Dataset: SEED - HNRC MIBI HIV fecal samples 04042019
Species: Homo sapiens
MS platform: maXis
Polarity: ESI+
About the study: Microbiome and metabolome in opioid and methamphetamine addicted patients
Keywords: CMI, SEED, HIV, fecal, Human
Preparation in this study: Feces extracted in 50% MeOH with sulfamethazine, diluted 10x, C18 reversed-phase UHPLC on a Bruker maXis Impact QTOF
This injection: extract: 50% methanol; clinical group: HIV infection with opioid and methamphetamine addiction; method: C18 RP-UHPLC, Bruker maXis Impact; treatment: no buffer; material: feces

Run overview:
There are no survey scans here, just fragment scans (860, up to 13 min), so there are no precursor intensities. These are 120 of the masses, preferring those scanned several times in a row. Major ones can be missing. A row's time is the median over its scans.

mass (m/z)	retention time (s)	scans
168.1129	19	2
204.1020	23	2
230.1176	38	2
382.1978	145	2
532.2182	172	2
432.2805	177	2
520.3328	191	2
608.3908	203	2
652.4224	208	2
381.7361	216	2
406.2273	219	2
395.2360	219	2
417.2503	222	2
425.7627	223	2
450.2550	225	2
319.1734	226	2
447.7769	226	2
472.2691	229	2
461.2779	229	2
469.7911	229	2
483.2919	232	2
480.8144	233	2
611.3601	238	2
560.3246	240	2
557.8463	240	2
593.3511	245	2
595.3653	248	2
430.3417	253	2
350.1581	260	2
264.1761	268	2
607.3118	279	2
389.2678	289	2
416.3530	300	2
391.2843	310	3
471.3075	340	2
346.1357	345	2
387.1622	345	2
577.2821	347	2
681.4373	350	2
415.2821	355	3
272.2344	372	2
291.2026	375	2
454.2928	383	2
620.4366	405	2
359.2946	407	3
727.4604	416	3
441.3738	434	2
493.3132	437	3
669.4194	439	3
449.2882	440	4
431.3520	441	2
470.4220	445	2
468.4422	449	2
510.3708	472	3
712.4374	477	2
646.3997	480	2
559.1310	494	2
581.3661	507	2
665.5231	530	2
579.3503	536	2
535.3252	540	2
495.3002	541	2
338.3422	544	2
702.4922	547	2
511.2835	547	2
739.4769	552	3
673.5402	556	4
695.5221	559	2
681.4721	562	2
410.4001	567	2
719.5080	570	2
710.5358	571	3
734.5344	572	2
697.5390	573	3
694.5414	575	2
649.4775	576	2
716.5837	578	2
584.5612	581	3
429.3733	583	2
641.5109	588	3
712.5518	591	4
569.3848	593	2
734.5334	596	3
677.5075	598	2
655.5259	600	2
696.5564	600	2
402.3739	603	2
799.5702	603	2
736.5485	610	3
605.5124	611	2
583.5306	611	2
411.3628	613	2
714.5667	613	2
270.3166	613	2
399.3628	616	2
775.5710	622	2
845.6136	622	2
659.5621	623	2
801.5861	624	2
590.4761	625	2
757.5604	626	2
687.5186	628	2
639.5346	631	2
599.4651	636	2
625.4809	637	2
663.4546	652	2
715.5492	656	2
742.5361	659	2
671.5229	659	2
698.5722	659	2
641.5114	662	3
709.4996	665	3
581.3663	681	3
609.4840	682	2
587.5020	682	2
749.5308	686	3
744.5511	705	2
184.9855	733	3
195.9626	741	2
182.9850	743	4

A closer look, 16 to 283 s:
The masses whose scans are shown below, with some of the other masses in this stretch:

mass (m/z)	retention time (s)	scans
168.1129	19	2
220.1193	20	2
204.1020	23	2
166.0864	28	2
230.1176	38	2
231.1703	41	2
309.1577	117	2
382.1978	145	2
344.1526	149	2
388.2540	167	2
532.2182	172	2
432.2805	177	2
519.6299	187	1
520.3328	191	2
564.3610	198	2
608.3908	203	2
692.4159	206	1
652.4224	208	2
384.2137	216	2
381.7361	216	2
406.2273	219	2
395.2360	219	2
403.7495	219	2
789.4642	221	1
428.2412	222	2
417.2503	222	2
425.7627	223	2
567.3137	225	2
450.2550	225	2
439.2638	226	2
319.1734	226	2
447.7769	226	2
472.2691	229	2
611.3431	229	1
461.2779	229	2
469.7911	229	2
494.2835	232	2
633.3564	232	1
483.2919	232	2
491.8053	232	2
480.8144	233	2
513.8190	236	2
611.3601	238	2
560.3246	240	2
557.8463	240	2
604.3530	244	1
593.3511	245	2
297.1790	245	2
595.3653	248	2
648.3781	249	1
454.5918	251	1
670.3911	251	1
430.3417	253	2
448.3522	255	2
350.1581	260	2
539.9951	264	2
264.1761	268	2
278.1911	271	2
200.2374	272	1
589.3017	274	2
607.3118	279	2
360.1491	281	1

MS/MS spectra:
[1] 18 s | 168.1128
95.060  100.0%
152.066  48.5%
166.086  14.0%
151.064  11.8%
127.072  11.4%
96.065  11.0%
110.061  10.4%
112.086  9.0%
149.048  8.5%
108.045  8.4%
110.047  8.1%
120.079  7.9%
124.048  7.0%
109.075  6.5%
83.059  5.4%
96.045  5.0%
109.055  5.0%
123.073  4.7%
Ion formula C8H14N3O+; adduct and structure open. This scan alone may not settle the call.

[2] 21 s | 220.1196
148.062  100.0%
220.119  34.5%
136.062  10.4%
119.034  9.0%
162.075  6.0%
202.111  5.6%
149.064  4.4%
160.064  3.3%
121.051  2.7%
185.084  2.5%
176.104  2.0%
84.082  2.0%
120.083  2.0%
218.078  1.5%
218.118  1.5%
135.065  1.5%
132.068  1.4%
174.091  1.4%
[M+H]+ of C10H13N5O; best candidate, uncertain: Zeatin, CC(=CCNc1nc[nH]c2ncnc1-2)CO. Likely class: Imidazopyrimidines.
Candidates for C10H13N5O [M+H]+, with the chance of each:
  Zeatin, CC(=CCNc1nc[nH]c2ncnc1-2)CO 0.58
  3-ethyl-1-(7H-purin-6-yl)azetidin-3-ol, CCC1(O)CN(c2ncnc3nc[nH]c23)C1 0.09
  none of these 0.33
Peak assignments:
  136.062 C5H6N5+
  148.062 C6H6N5+
  220.119 precursor

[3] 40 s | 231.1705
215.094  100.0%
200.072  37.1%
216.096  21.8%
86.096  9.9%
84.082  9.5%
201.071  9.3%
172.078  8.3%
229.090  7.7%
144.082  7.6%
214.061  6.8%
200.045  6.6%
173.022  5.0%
Ion formula C11H23N2O3+; adduct and structure open. This scan alone may not settle the call. Some main peaks are unassigned, so the spectrum may be mixed.

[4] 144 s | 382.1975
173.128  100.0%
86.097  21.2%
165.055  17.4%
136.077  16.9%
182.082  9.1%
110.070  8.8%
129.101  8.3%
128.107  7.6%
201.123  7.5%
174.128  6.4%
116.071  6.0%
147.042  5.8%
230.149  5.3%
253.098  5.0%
C18H28N3O6+; most likely C18H27N3O6 as [M+H]+. No structure assigned.
Candidates for C18H27N3O6 [M+H]+, with the chance of each:
  Ser-Leu-Tyr, CC(C)CC(NC(=O)C(N)CO)C(=O)NC(Cc1ccc(O)cc1)C(=O)O 0.06
  Ser-Ile-Tyr, CCC(C)C(NC(=O)C(N)CO)C(=O)NC(Cc1ccc(O)cc1)C(=O)O 0.04
  none of these 0.90
Peak assignments:
  86.097 C5H12N+
  116.071 C5H10NO2+
  128.107 C7H14NO+
  129.101 C6H13N2O+
  165.055 C9H9O3+
  173.128 C8H17N2O2+
  174.128 C12H16N+
  182.082 C9H12NO3+
  201.123 C9H17N2O3+
  230.149 C10H20N3O3+
  253.098 C15H13N2O2+

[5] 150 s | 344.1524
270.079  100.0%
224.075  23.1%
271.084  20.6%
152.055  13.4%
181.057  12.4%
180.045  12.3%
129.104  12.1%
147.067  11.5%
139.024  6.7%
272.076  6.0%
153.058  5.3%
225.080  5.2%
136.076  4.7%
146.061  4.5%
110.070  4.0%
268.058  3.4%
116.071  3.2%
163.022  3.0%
Best ion formula, uncertain: C16H26NO5S+.
Peak assignments:
  136.076 C8H10NO+
  146.061 C9H8NO+
  147.067 C9H9NO+•
  152.055 C4H10NO5+
  224.075 C11H14NO2S+
  270.079 C12H16NO4S+

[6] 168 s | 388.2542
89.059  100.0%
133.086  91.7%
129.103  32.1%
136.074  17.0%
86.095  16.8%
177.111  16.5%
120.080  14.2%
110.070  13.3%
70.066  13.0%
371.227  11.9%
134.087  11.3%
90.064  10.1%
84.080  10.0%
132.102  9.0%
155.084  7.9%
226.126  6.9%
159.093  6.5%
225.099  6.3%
[M+NH4]+ of C16H34O9, probably Octaethylene glycol, OCCOCCOCCOCCOCCOCCOCCOCCO. Likely class: Organooxygen compounds. This scan alone may not settle the call.
Candidates for C16H34O9 [M+NH4]+, with the chance of each:
  Octaethylene glycol, OCCOCCOCCOCCOCCOCCOCCOCCO 0.82
  none of these 0.18
Peak assignments:
  89.059 C4H9O2+ from *CCOCCO
  133.086 C6H13O3+ from *CCOCCOCCO
  177.111 C8H17O4+ from *CCOCCOCCOCCO
  371.227 C16H35O9+

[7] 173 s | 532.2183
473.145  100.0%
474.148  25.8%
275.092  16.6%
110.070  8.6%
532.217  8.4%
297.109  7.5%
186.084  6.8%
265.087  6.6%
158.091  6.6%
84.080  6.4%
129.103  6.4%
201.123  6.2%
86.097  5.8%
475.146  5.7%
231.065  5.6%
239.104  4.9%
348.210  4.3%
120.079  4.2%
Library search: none. No confident formula. Losses from the precursor: C3H9N to 473.145. Small ions: 129.103 C6H13N2O+, 86.097 C5H12N+, 84.080 C5H10N+.

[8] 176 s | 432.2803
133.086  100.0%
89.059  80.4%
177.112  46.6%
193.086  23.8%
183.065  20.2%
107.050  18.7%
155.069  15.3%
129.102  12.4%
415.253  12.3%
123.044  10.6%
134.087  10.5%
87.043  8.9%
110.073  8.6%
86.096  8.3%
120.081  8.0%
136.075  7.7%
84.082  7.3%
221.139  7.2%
[M+NH4]+ of C18H38O10, probably Nonaethylene glycol, OCCOCCOCCOCCOCCOCCOCCOCCOCCO. Likely class: Organooxygen compounds.
Candidates for C18H38O10 [M+NH4]+, with the chance of each:
  Nonaethylene glycol, OCCOCCOCCOCCOCCOCCOCCOCCOCCO 0.72
  none of these 0.28
Peak assignments:
  89.059 C4H9O2+ from *CCOCCO
  107.050 C7H7O+
  123.044 C7H7O2+
  133.086 C6H13O3+ from *CCOCCOCCO
  177.112 C8H17O4+ from *CCOCCOCCOCCO
  183.065 C9H11O4+
  193.086 C11H13O3+
  221.139 C10H21O5+ from *CCOCCOCCOCCOCCO
  415.253 C18H39O10+

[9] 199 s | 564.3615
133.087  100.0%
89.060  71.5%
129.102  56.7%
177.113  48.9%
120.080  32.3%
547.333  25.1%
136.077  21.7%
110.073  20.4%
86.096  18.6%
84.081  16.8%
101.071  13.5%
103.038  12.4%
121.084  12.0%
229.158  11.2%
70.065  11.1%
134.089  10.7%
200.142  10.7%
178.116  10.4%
Best ion formula, uncertain: C24H54NO13+. Likely class: Organooxygen compounds.
Peak assignments:
  89.060 C4H9O2+
  133.087 C6H13O3+
  177.113 C8H17O4+
  229.158 C16H21O+
  547.333 C24H51O13+

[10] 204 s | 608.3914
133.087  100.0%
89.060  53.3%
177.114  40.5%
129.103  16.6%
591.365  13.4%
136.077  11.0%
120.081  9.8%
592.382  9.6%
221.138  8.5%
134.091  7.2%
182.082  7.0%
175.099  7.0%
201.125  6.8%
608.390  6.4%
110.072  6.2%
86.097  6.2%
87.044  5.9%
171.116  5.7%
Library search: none. Tentative formulas, best first: C32H54N3O8+ 0.65. Assuming C32H54N3O8+: peaks explained: 591.365 C32H51N2O8+, 182.082 C9H12NO3+, 129.103 C6H13N2O+, 120.081 C8H10N+, 110.072 C5H8N3+, 87.044 C4H7O2+, 86.097 C5H12N+. Losses from the precursor: NH3 to 591.365.

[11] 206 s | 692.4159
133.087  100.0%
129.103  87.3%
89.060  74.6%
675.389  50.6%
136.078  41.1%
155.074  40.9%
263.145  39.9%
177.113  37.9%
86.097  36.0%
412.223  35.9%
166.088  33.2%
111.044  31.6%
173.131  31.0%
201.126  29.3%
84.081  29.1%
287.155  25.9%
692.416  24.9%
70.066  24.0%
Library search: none. No confident formula. Losses from the precursor: NH3 to 675.389. Small ions: 133.087 C6H13O3+, 129.103 C6H13N2O+, 111.044 C6H7O2+, 89.060 C4H9O2+, 86.097 C5H12N+, 84.081 C5H10N+.

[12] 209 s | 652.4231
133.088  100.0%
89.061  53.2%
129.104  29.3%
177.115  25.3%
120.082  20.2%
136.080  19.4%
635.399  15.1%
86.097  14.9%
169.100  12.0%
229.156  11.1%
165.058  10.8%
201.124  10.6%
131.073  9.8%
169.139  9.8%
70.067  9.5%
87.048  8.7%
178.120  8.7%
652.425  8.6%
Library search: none. No confident formula.

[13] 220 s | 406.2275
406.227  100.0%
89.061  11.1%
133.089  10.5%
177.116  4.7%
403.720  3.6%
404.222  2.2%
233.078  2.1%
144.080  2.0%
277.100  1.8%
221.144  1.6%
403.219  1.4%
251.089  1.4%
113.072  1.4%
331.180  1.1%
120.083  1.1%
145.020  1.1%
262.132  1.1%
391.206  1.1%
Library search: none. No confident formula. Small ions: 144.080 C10H10N+, 113.072 C5H9N2O+.

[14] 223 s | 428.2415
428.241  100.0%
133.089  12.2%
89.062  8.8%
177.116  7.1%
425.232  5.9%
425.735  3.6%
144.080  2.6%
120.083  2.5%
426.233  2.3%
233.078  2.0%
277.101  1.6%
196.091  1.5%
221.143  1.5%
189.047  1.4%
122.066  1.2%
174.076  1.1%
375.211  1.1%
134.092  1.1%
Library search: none. No confident formula. Small ions: 144.080 C10H10N+.

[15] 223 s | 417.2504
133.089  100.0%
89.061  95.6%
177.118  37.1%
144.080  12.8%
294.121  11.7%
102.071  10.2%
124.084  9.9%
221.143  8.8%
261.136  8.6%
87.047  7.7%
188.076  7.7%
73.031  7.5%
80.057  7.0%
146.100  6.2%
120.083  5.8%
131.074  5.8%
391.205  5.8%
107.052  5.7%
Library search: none. No confident formula. Small ions: 144.080 C10H10N+.

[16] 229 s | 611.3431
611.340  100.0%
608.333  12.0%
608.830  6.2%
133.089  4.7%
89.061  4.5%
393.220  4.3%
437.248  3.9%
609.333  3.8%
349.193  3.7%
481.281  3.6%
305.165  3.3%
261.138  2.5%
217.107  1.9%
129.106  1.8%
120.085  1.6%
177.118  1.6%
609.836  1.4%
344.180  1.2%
Best ion formula, uncertain: C33H47N4O7+. This scan alone may not settle the call.

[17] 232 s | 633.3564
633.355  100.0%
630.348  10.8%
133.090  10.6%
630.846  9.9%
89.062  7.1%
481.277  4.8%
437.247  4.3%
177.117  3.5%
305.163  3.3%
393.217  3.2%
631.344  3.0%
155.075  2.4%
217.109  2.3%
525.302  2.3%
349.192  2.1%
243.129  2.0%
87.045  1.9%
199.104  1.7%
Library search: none. No confident formula.

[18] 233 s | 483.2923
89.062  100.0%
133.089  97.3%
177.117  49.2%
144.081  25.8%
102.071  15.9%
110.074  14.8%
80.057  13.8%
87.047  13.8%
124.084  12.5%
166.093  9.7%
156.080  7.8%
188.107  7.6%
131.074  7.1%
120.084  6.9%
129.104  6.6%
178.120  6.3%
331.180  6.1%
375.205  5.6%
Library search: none. No confident formula. Small ions: 156.080 C11H10N+, 144.081 C10H10N+.

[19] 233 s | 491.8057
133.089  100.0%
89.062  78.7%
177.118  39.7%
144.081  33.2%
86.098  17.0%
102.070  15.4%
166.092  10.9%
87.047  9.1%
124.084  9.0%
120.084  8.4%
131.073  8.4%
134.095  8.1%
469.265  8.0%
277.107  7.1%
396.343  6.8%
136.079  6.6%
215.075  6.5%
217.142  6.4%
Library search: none. No confident formula. Small ions: 144.081 C10H10N+.

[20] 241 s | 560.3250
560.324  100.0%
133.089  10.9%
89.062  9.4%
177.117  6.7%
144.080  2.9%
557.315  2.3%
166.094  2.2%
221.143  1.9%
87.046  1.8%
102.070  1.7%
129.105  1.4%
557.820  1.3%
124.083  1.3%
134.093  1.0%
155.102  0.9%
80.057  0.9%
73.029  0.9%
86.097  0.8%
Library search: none. No confident formula. Small ions: 144.080 C10H10N+, 73.029 C3H5O2+.

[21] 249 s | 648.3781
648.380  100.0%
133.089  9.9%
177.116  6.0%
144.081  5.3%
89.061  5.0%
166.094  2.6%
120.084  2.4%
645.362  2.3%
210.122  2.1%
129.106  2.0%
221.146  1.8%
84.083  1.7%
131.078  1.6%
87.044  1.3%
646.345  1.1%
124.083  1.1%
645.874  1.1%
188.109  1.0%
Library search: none. No confident formula. Small ions: 144.081 C10H10N+, 87.044 C4H7O2+.

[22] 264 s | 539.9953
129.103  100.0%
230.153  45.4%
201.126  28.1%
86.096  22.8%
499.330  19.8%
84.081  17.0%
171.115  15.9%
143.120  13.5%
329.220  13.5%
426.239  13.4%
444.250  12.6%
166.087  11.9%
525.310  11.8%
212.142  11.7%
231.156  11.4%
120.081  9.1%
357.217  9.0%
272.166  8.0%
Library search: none. No confident formula. Small ions: 129.103 C6H13N2O+, 120.081 C8H10N+, 86.096 C5H12N+, 84.081 C5H10N+.

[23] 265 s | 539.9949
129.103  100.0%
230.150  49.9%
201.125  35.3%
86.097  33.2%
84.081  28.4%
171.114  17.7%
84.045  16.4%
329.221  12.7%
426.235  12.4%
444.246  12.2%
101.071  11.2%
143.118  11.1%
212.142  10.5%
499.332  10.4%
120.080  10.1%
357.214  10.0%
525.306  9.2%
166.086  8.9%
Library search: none. No confident formula. Small ions: 143.118 C7H15N2O+, 120.080 C8H10N+, 101.071 C4H9N2O+, 86.097 C5H12N+, 84.081 C5H10N+, 84.045 C4H6NO+.

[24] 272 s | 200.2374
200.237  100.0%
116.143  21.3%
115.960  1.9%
Ion formula C13H30N+; adduct and structure open. This scan alone may not settle the call.
Peak assignments:
  116.143 C7H18N+
  200.237 precursor

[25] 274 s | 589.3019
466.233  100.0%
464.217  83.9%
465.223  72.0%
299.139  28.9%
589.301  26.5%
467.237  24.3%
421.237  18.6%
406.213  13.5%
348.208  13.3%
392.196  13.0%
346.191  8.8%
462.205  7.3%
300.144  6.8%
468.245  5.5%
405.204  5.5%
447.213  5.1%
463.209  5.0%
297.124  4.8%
C33H41N4O6+; most likely C33H40N4O6 as [M+H]+. No structure assigned. Likely class: Tetrapyrroles and derivatives.
Candidates for C33H40N4O6 [M+H]+, with the chance of each:
  CC=C1C(=CC2=NC(=Cc3[nH]c(CC4NC(=O)C(CC)=C4C)c(C)c3CCC(=O)O)C(CCC(=O)O)=C2C)NC(=O)C1C (in silico) 0.13
  none of these 0.87
Peak assignments:
  297.124 C17H17N2O3+
  299.139 C17H19N2O3+
  346.191 C22H24N3O+
  348.208 C22H26N3O+
  392.196 C23H26N3O3+
  405.204 C21H29N2O6+
  406.213 C24H28N3O3+
  462.205 C31H28NO3+
  463.209 C28H31O6+
  464.217 C26H30N3O5+
  465.223 C26H31N3O5+•
  466.233 C26H32N3O5+
  589.301 precursor

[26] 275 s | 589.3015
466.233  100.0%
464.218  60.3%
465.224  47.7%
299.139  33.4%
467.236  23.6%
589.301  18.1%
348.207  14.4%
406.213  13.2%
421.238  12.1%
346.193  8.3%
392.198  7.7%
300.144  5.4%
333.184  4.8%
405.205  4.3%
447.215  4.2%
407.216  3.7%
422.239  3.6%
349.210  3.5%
C33H41N4O6+; most likely C33H40N4O6 as [M+H]+. No structure assigned. Likely class: Tetrapyrroles and derivatives.
Candidates for C33H40N4O6 [M+H]+, with the chance of each:
  CC=C1C(=CC2=NC(=Cc3[nH]c(CC4NC(=O)C(CC)=C4C)c(C)c3CCC(=O)O)C(CCC(=O)O)=C2C)NC(=O)C1C (in silico) 0.13
  none of these 0.87
Peak assignments:
  299.139 C17H19N2O3+
  333.184 C23H25O2+
  348.207 C22H26N3O+
  392.198 C23H26N3O3+
  406.213 C24H28N3O3+
  447.215 C28H31O5+
  464.218 C26H30N3O5+
  465.224 C26H31N3O5+•
  466.233 C26H32N3O5+
  589.301 precursor

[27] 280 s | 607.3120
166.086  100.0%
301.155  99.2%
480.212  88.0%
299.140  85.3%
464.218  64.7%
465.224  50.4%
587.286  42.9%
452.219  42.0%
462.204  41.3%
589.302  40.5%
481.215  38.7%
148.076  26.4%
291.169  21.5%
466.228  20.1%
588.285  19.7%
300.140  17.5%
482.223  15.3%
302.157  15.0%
C33H43N4O7+; most likely C33H42N4O7 as [M+H]+. No structure assigned. Likely class: Tetrapyrroles and derivatives.
Peak assignments:
  148.076 C9H10NO+
  166.086 C9H12NO2+
  291.169 C16H23N2O3+
  299.140 C17H19N2O3+
  301.155 C17H21N2O3+
  452.219 C25H30N3O5+
  464.218 C26H30N3O5+
  465.224 C26H31N3O5+•
  480.212 C26H30N3O6+
  482.223 C30H30N2O4+•
  589.302 C33H41N4O6+

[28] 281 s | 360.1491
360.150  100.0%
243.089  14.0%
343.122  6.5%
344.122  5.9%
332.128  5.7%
Ion formula C25H18N3+; adduct and structure open. This scan alone may not settle the call.

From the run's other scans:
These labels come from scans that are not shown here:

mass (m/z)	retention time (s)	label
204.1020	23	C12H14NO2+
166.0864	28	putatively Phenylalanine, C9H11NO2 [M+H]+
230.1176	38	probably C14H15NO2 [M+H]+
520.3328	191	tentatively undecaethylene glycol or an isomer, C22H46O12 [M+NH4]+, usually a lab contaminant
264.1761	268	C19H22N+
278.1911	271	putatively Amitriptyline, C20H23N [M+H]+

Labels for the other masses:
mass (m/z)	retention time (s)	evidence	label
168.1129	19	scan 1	probably C8H14N3O+
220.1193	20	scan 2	tentatively Zeatin, C10H13N5O [M+H]+
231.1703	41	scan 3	probably C11H23N2O3+ (the spectrum may be mixed)
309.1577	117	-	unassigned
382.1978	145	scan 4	probably C18H27N3O6 [M+H]+
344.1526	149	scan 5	tentatively C16H26NO5S+
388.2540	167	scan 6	likely Octaethylene glycol, C16H34O9 [M+NH4]+, usually a lab contaminant
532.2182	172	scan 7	unassigned
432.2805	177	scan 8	likely Nonaethylene glycol, C18H38O10 [M+NH4]+, usually a lab contaminant
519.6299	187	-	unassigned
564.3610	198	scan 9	tentatively C24H54NO13+
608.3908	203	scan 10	unassigned
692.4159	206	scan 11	unassigned
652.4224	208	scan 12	unassigned
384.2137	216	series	likely a PEG-type polymer or detergent, in a series with steps of C2H4O
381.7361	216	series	likely a PEG-type polymer or detergent, in a series with steps of C2H4O
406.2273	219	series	likely a PEG-type polymer or detergent, in a series with steps of C2H4O
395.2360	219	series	likely a PEG-type polymer or detergent, in a series with steps of C2H4O
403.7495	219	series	likely a PEG-type polymer or detergent, in a series with steps of C2H4O
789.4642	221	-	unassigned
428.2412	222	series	likely a PEG-type polymer or detergent, in a series with steps of C2H4O
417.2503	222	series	likely a PEG-type polymer or detergent, in a series with steps of C2H4O
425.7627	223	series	likely a PEG-type polymer or detergent, in a series with steps of C2H4O
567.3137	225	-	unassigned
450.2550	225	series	likely a PEG-type polymer or detergent, in a series with steps of C2H4O
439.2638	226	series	likely a PEG-type polymer or detergent, in a series with steps of C2H4O
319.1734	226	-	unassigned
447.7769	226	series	likely a PEG-type polymer or detergent, in a series with steps of C2H4O
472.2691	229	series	likely a PEG-type polymer or detergent, in a series with steps of C2H4O
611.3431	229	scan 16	tentatively C33H47N4O7+
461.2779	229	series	likely a PEG-type polymer or detergent, in a series with steps of C2H4O
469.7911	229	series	likely a PEG-type polymer or detergent, in a series with steps of C2H4O
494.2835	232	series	likely a PEG-type polymer or detergent, in a series with steps of C2H4O
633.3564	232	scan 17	unassigned
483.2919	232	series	likely a PEG-type polymer or detergent, in a series with steps of C2H4O
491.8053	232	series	likely a PEG-type polymer or detergent, in a series with steps of C2H4O
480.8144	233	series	likely a PEG-type polymer or detergent, in a series with steps of C2H4O
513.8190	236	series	likely a PEG-type polymer or detergent, in a series with steps of C2H4O
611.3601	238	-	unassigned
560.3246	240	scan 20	unassigned
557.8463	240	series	likely a PEG-type polymer or detergent, in a series with steps of C2H4O
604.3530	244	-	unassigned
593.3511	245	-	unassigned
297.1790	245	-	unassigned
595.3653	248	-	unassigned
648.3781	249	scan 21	unassigned
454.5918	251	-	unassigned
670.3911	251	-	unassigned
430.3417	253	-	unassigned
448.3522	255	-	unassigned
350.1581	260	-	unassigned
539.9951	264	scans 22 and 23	unassigned
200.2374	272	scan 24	probably C13H30N+
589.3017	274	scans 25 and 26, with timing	probably [M+H-H2O]+ of the molecule that gives 607.3118 (C33H42N4O7)
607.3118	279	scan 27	probably C33H42N4O7 [M+H]+
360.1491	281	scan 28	probably C25H18N3+

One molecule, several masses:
- At 279 s, 2 masses probably come from one molecule, C33H42N4O7: 607.3118 [M+H]+ and 589.3017 [M+H-H2O]+.